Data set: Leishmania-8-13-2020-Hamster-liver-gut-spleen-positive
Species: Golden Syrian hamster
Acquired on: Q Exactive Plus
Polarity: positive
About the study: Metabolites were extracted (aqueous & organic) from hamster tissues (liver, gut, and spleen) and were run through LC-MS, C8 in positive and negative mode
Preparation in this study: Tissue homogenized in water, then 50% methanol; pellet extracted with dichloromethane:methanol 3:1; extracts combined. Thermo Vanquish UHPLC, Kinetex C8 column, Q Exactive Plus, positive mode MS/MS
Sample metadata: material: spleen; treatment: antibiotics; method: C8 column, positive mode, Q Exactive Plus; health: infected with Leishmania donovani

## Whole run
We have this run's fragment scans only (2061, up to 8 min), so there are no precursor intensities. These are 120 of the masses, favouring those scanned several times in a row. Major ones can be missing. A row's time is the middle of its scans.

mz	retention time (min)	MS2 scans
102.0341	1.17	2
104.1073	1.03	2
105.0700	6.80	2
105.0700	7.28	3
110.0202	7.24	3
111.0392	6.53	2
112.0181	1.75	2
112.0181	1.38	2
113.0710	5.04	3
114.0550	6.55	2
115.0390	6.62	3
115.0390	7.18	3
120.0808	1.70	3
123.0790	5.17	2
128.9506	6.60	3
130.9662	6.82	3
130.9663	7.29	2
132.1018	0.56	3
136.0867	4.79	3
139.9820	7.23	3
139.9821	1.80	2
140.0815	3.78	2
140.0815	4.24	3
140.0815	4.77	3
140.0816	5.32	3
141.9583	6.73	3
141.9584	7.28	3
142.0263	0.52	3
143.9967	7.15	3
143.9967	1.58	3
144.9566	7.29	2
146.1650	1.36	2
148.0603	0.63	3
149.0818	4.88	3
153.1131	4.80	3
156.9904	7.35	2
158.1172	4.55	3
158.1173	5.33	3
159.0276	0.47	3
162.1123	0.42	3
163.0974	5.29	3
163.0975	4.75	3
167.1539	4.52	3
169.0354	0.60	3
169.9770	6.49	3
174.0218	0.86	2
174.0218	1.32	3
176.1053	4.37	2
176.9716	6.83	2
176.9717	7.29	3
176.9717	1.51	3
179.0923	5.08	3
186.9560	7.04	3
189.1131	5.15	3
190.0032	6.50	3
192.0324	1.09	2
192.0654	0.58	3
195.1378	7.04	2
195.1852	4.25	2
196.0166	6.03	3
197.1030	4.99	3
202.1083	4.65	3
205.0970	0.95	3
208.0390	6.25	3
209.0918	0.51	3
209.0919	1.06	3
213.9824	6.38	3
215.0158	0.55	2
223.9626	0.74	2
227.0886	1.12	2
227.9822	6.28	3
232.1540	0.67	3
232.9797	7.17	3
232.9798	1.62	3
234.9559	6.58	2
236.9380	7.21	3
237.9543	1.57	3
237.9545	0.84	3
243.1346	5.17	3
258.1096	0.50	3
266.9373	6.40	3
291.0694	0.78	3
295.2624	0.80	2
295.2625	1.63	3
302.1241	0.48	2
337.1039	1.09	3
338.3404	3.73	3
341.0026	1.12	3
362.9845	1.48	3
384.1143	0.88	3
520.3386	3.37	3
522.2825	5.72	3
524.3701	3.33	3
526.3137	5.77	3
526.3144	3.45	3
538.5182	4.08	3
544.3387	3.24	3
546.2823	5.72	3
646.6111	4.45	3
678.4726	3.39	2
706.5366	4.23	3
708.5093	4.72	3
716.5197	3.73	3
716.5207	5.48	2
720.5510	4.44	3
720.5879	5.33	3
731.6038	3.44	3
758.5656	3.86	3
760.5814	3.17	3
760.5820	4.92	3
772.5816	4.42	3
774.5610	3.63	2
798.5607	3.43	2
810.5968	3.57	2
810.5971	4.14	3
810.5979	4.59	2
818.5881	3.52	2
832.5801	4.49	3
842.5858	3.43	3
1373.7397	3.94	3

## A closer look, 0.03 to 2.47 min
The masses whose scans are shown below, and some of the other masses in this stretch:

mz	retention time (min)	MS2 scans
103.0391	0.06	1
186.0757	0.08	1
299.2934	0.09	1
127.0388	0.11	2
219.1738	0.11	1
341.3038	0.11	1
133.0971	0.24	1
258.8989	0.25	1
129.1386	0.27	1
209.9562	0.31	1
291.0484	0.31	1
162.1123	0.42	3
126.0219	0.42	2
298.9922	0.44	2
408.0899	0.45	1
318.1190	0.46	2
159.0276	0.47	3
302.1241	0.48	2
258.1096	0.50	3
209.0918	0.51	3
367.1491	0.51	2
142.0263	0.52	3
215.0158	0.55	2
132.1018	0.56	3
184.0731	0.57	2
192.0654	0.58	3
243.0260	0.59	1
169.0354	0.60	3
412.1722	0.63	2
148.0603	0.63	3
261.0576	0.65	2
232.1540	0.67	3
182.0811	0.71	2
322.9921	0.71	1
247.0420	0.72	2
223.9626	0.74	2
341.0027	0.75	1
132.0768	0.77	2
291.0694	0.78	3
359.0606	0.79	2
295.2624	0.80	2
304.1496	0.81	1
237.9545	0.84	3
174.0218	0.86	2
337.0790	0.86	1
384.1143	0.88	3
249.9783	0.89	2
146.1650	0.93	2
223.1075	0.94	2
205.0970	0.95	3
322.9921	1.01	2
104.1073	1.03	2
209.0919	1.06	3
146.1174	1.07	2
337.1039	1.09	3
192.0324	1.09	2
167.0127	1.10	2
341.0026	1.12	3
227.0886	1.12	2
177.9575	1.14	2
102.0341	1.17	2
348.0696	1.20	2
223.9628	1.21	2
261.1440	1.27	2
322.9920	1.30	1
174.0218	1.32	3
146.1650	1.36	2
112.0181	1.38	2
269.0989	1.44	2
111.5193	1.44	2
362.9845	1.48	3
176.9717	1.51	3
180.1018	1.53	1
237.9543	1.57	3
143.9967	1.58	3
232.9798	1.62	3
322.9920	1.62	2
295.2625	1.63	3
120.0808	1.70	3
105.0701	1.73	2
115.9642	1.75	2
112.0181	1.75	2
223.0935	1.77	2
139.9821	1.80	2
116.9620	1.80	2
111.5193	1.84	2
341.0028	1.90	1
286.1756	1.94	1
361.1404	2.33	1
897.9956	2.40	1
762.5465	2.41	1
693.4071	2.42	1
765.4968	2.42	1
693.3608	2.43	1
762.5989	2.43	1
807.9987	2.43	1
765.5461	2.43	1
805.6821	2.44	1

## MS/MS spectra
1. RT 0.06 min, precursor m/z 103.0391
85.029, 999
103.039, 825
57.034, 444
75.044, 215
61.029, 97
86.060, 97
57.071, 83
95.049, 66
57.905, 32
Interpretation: Ion C4H7O3+, likely [M+H]+ of C4H6O3; structure open. Confidence 0.97.
Possible structures for C4H6O3 [M+H]+ (probability):
2-Oxobutyric acid, CCC(=O)C(=O)O, p=0.12
3-hydroxy-2-methoxyprop-2-enal, COC(C=O)=CO, p=0.10
Methyl pyruvate, COC(=O)C(C)=O, p=0.05
Acetoacetic acid, CC(=O)CC(=O)O, p=0.04
something else, p=0.69

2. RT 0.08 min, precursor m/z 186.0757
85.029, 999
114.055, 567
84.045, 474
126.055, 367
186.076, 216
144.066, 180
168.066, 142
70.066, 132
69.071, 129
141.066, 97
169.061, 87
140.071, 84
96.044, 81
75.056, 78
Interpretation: The ion is C8H12NO4+. Confidence 0.99.

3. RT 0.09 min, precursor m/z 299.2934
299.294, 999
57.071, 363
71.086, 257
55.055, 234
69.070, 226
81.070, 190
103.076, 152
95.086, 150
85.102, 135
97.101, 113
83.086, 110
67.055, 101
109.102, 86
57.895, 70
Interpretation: Ion C19H39O2+, likely [M+H]+ of C19H38O2; structure open. Confidence 0.93.

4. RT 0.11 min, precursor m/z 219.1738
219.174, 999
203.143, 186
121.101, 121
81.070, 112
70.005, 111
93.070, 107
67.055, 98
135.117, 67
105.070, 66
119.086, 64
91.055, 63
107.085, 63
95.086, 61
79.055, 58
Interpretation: The ion is C15H23O+. Confidence 1.00.

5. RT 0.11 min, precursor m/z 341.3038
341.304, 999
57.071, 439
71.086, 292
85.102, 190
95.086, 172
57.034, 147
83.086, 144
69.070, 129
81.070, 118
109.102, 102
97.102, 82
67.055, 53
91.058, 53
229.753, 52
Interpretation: The ion is C21H41O3+. Confidence 1.00.

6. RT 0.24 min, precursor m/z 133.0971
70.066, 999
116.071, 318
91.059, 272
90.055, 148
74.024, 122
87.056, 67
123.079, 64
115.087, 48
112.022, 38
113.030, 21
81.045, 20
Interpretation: The ion is C5H13N2O2+. Confidence 1.00.

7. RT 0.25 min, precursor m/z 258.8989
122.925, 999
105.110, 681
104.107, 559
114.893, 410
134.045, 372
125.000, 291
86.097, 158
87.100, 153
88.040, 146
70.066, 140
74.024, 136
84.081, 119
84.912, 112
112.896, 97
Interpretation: Reads as salt cluster ion (C3H3O6Na2K2+). A better scan would help confirm this. Confidence 0.95.

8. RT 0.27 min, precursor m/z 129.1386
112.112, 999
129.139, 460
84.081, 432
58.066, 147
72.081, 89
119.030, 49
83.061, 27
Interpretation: The ion is C7H17N2+. May be an in-source fragment. Confidence 1.00.

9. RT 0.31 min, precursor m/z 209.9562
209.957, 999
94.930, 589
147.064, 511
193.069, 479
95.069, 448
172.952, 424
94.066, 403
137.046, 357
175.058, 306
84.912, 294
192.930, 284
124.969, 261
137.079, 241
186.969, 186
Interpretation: Losses from the precursor: NH3 to 192.930.

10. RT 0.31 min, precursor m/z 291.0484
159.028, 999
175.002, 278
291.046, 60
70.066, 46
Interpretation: Candidate ion formulas, none certain: C8H12N4O6P+ 0.18.

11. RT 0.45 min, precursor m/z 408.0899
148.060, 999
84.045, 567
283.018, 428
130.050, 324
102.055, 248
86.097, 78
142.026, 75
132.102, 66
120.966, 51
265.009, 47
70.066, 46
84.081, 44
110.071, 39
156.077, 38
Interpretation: Fragments with one fitting formula: 130.050 C5H8NO3+, 102.055 C4H8NO2+, 86.097 C5H12N+, 84.045 C4H6NO+.

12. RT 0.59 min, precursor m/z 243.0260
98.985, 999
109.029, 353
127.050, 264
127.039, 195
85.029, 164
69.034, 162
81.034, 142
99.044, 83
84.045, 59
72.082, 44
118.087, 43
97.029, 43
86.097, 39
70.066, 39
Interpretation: The ion is C6H12O8P+. Confidence 1.00.

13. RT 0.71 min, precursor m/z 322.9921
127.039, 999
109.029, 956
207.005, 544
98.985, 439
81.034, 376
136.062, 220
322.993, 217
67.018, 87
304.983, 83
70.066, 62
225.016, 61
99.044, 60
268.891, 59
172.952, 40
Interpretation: The ion is C6H13O11P2+. Confidence 1.00.

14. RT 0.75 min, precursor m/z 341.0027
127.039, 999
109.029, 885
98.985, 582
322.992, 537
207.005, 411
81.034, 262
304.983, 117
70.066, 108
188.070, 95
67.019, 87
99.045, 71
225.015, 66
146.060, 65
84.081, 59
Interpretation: Fosfructose, C6H14O12P2, [M+H]+, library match (level 2). SMILES O=P(O)(O)OCC1OC(O)(COP(=O)(O)O)C(O)C1O Regioisomers cannot be ruled out by MS2.

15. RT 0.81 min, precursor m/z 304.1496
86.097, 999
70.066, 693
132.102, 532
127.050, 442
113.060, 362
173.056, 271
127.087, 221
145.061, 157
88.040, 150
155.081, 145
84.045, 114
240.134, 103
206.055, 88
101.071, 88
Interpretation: Ion C12H22N3O6+, likely [M+H]+ of C12H21N3O6; structure open. Confidence 0.99.
Possible structures for C12H21N3O6 [M+H]+ (probability):
Asp-Gly-Leu, CC(C)CC(NC(=O)CNC(=O)C(N)CC(=O)O)C(=O)O, p=0.07
Gly-Asp-Leu, CC(C)CC(NC(=O)C(CC(=O)O)NC(=O)CN)C(=O)O, p=0.05
something else, p=0.88

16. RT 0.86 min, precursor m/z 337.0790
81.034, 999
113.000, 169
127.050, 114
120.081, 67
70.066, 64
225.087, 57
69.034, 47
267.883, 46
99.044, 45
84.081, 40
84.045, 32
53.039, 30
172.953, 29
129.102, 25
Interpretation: Ion C11H18N2O8P+, likely [M+H]+ of C11H17N2O8P; structure open. Confidence 0.93.
Possible structures for C11H17N2O8P [M+H]+ (probability):
COP(=O)(O)OC1CC(n2cc(C)c(=O)[nH]c2=O)OC1CO, p=0.45
Cc1cn(C2CC(OCP(=O)(O)O)C(CO)O2)c(=O)[nH]c1=O, p=0.03
something else, p=0.52

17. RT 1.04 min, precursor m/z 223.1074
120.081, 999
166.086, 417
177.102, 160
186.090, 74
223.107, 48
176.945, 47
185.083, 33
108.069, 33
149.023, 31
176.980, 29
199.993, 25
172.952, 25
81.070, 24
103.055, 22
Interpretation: [M+H]+ of C11H14N2O3: Glycyl-phenylalanine, NCC(=O)NC(Cc1ccccc1)C(=O)O, or an isomer much like it. Confidence 0.90. Class: Carboxylic acids and derivatives.

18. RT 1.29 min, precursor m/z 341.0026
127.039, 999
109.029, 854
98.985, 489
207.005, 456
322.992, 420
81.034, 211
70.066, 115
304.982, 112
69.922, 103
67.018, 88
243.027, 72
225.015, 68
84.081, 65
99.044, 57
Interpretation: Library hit: Fosfructose; C6H14O12P2; [M+H]+; O=P(O)(O)OCC1OC(O)(COP(=O)(O)O)C(O)C1O. Regioisomers cannot be ruled out by MS2.

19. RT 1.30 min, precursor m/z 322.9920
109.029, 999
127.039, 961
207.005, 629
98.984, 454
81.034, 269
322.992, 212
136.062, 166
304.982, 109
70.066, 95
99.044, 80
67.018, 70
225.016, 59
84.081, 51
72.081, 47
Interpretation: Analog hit: Inositol 3,4-bisphosphate | O=P(O)(O)OC1C(O)C(O)C(O)C(O)C1OP(=O)(O)O | [M+H]+ | delta -18.0106 | -H2O. That gives C6H13O11P2+. Treat the relationship as a lead only.

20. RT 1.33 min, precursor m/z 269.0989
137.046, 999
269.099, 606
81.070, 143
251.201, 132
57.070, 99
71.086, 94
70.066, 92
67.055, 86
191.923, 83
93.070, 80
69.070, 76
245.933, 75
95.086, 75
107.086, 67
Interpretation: Tentative composition C17H17OS+. The call may need more than this one scan. Much of the strong signal is not assigned to this ion.

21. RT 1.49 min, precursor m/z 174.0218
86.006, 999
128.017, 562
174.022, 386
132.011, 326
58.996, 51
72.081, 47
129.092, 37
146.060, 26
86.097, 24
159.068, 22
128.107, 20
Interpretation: Ion C6H8NO3S+, likely [M+H]+ of C6H7NO3S; structure open. Confidence 0.77.
Possible structures for C6H7NO3S [M+H]+ (probability):
CC(=O)C1=NC(C(=O)O)CS1 (in silico), p=0.21
7-oxo-4-thia-1-azabicyclo[3.2.0]heptane-2-carboxylic acid, O=C(O)C1CSC2CC(=O)N21, p=0.07
something else, p=0.72

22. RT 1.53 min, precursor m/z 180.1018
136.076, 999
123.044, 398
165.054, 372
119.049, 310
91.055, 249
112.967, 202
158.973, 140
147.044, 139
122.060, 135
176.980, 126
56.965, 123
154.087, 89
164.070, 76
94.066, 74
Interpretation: The ion is C10H14NO2+. Confidence 0.92.

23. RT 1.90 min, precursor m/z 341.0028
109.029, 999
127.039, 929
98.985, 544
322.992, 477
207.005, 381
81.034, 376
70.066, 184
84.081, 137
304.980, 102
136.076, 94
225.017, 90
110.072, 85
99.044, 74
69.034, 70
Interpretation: Fragments with one fitting formula: 136.076 C8H10NO+, 109.029 C6H5O2+, 84.081 C5H10N+, 81.034 C5H5O+, 70.066 C4H8N+.

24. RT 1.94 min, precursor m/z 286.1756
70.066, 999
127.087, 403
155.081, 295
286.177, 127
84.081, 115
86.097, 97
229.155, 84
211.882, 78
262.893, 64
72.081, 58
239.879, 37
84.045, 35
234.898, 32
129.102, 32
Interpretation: Ion C13H24N3O4+, likely [M+H]+ of C13H23N3O4; structure open. Confidence 0.98.
Possible structures for C13H23N3O4 [M+H]+ (probability):
Gly-Pro-Ile, CCC(C)C(NC(=O)C1CCCN1C(=O)CN)C(=O)O, p=0.16
Gly-Pro-Leu, CC(C)CC(NC(=O)C1CCCN1C(=O)CN)C(=O)O, p=0.10
something else, p=0.74

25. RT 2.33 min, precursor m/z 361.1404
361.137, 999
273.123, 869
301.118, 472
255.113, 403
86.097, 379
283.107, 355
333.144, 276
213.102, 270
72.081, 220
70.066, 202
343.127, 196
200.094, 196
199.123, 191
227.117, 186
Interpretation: Fragments with one fitting formula: 86.097 C5H12N+, 72.081 C4H10N+, 70.066 C4H8N+. Candidate ion formulas, none certain: C18H21N2O6+ 0.45.

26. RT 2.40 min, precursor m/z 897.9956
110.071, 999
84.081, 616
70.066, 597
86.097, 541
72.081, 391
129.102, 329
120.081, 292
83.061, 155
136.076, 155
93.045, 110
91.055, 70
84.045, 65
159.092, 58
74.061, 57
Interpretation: Fragments with one fitting formula: 110.071 C5H8N3+, 86.097 C5H12N+, 84.081 C5H10N+, 72.081 C4H10N+, 70.066 C4H8N+.

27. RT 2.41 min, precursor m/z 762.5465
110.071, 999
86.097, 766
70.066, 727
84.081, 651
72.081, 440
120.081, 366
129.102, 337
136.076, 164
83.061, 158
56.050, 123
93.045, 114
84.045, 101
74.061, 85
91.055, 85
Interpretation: Fragments with one fitting formula: 110.071 C5H8N3+, 86.097 C5H12N+, 84.081 C5H10N+, 72.081 C4H10N+, 70.066 C4H8N+.

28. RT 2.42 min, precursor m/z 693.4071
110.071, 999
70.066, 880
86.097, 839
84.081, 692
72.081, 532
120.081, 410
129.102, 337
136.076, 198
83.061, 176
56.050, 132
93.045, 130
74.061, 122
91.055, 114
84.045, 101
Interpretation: Fragments with one fitting formula: 110.071 C5H8N3+, 86.097 C5H12N+, 84.081 C5H10N+, 72.081 C4H10N+, 70.066 C4H8N+.

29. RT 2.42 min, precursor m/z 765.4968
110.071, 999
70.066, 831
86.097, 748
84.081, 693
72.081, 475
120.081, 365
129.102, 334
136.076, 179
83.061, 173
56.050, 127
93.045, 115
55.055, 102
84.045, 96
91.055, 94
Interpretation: Fragments with one fitting formula: 110.071 C5H8N3+, 86.097 C5H12N+, 84.081 C5H10N+, 72.081 C4H10N+, 70.066 C4H8N+.

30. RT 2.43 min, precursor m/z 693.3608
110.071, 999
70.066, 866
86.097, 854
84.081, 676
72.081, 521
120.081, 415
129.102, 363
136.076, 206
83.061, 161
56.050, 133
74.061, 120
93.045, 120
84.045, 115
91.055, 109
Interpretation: Fragments with one fitting formula: 110.071 C5H8N3+, 86.097 C5H12N+, 84.081 C5H10N+, 72.081 C4H10N+, 70.066 C4H8N+.

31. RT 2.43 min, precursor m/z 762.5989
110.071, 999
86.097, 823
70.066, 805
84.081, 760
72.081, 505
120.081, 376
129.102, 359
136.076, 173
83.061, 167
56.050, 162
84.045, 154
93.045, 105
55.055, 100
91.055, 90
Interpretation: Fragments with one fitting formula: 110.071 C5H8N3+, 86.097 C5H12N+, 84.081 C5H10N+, 72.081 C4H10N+, 70.066 C4H8N+.

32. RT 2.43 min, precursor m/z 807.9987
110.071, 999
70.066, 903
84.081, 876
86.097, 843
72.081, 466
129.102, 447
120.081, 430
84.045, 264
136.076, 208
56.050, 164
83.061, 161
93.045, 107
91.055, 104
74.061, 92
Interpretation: Fragments with one fitting formula: 110.071 C5H8N3+, 86.097 C5H12N+, 84.081 C5H10N+, 72.081 C4H10N+, 70.066 C4H8N+.

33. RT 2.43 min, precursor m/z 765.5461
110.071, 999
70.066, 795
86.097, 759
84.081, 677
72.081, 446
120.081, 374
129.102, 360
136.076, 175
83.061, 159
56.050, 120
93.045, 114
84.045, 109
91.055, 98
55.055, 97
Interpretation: Fragments with one fitting formula: 110.071 C5H8N3+, 86.097 C5H12N+, 84.081 C5H10N+, 72.081 C4H10N+, 70.066 C4H8N+.

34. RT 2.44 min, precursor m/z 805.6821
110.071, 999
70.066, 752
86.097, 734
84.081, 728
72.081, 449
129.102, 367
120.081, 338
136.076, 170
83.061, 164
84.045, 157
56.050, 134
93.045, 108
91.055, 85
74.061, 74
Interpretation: Fragments with one fitting formula: 110.071 C5H8N3+, 86.097 C5H12N+, 84.081 C5H10N+, 72.081 C4H10N+, 70.066 C4H8N+.

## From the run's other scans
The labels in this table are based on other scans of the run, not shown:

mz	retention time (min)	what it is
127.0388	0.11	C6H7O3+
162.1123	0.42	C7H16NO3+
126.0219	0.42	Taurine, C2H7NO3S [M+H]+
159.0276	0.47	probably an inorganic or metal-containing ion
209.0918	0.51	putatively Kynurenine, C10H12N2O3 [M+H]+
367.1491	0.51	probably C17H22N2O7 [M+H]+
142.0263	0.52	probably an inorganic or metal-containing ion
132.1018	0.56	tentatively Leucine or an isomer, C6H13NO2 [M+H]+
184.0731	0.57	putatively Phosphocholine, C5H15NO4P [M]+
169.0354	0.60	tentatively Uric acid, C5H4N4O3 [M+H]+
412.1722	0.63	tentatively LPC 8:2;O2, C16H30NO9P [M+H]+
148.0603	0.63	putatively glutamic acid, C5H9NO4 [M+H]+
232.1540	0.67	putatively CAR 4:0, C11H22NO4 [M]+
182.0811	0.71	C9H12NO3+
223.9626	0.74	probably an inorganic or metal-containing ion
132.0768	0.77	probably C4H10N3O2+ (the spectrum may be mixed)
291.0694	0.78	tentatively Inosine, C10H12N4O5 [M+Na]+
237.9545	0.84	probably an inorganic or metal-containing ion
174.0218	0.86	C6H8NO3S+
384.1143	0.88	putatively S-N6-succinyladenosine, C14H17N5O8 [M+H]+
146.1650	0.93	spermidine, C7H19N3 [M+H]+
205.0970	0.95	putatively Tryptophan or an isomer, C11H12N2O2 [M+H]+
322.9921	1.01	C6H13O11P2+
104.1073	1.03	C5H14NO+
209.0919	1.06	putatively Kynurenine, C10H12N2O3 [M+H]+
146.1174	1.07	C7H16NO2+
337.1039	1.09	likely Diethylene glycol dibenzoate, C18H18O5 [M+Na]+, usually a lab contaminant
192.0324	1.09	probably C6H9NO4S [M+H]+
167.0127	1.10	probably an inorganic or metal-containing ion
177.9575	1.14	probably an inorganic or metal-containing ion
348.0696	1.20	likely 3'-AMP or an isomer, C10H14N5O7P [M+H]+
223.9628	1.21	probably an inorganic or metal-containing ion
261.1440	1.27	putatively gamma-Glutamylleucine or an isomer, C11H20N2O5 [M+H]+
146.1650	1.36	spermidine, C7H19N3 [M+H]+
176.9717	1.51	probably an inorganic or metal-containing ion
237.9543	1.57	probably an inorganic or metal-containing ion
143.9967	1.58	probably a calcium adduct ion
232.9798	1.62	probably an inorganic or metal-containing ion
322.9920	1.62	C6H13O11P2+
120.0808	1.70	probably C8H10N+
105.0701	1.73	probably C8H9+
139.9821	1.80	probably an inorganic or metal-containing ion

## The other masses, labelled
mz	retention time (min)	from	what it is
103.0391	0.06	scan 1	probably C4H6O3 [M+H]+
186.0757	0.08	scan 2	C8H12NO4+
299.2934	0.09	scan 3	probably C19H38O2 [M+H]+
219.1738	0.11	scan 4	C15H23O+
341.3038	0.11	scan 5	C21H41O3+
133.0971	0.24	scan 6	C5H13N2O2+
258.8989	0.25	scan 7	probably a salt cluster ion
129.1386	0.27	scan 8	C7H17N2+
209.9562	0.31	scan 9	unassigned
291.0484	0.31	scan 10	unassigned
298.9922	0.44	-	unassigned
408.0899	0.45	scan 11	unassigned
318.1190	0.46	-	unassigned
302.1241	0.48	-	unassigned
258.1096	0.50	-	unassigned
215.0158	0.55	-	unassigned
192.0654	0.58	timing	probably [M+H-NH3]+ of the molecule that gives 209.0918 (putatively Kynurenine)
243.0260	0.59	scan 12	C6H12O8P+
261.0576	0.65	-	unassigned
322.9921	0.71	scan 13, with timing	probably [M+H-H2O]+ of the molecule that gives 341.0027 (putatively Fosfructose or an isomer)
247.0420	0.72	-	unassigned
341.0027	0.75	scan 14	putatively Fosfructose or an isomer, C6H14O12P2 [M+H]+
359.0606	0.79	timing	probably [M+Na]+ of the molecule that gives 337.0790 (C11H17N2O8P)
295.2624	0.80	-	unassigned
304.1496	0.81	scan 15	probably C12H21N3O6 [M+H]+
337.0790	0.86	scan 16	probably C11H17N2O8P [M+H]+
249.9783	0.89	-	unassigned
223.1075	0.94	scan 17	Glycyl-phenylalanine or an isomer, C11H14N2O3 [M+H]+
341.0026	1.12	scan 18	putatively Fosfructose or an isomer, C6H14O12P2 [M+H]+
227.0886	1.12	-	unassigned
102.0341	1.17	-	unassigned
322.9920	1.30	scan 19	C6H13O11P2+
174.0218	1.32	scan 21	probably C6H7NO3S [M+H]+
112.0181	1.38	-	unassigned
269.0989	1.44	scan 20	tentatively C17H17OS+ (the spectrum may be mixed)
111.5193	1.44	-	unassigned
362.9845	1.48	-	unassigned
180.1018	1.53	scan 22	C10H14NO2+
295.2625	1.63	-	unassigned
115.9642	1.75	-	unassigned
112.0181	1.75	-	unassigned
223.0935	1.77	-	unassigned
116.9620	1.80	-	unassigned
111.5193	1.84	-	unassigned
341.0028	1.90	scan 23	unassigned
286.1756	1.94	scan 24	probably C13H23N3O4 [M+H]+
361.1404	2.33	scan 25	unassigned
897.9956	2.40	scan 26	unassigned
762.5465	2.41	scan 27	unassigned
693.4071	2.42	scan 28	unassigned
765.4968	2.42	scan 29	unassigned
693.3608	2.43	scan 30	unassigned
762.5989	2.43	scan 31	unassigned
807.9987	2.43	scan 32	unassigned
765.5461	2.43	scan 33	unassigned
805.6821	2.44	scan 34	unassigned

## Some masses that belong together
- At 0.51 min, 2 masses probably come from one molecule, putatively Kynurenine (C10H12N2O3): 209.0918 [M+H]+ and 192.0654 [M+H-NH3]+.
- At 0.75 min, 2 masses probably come from one molecule, putatively Fosfructose or an isomer (C6H14O12P2): 341.0027 [M+H]+ and 322.9921 [M+H-H2O]+.
- At 0.86 min, 2 masses probably come from one molecule, C11H17N2O8P: 337.0790 [M+H]+ and 359.0606 [M+Na]+.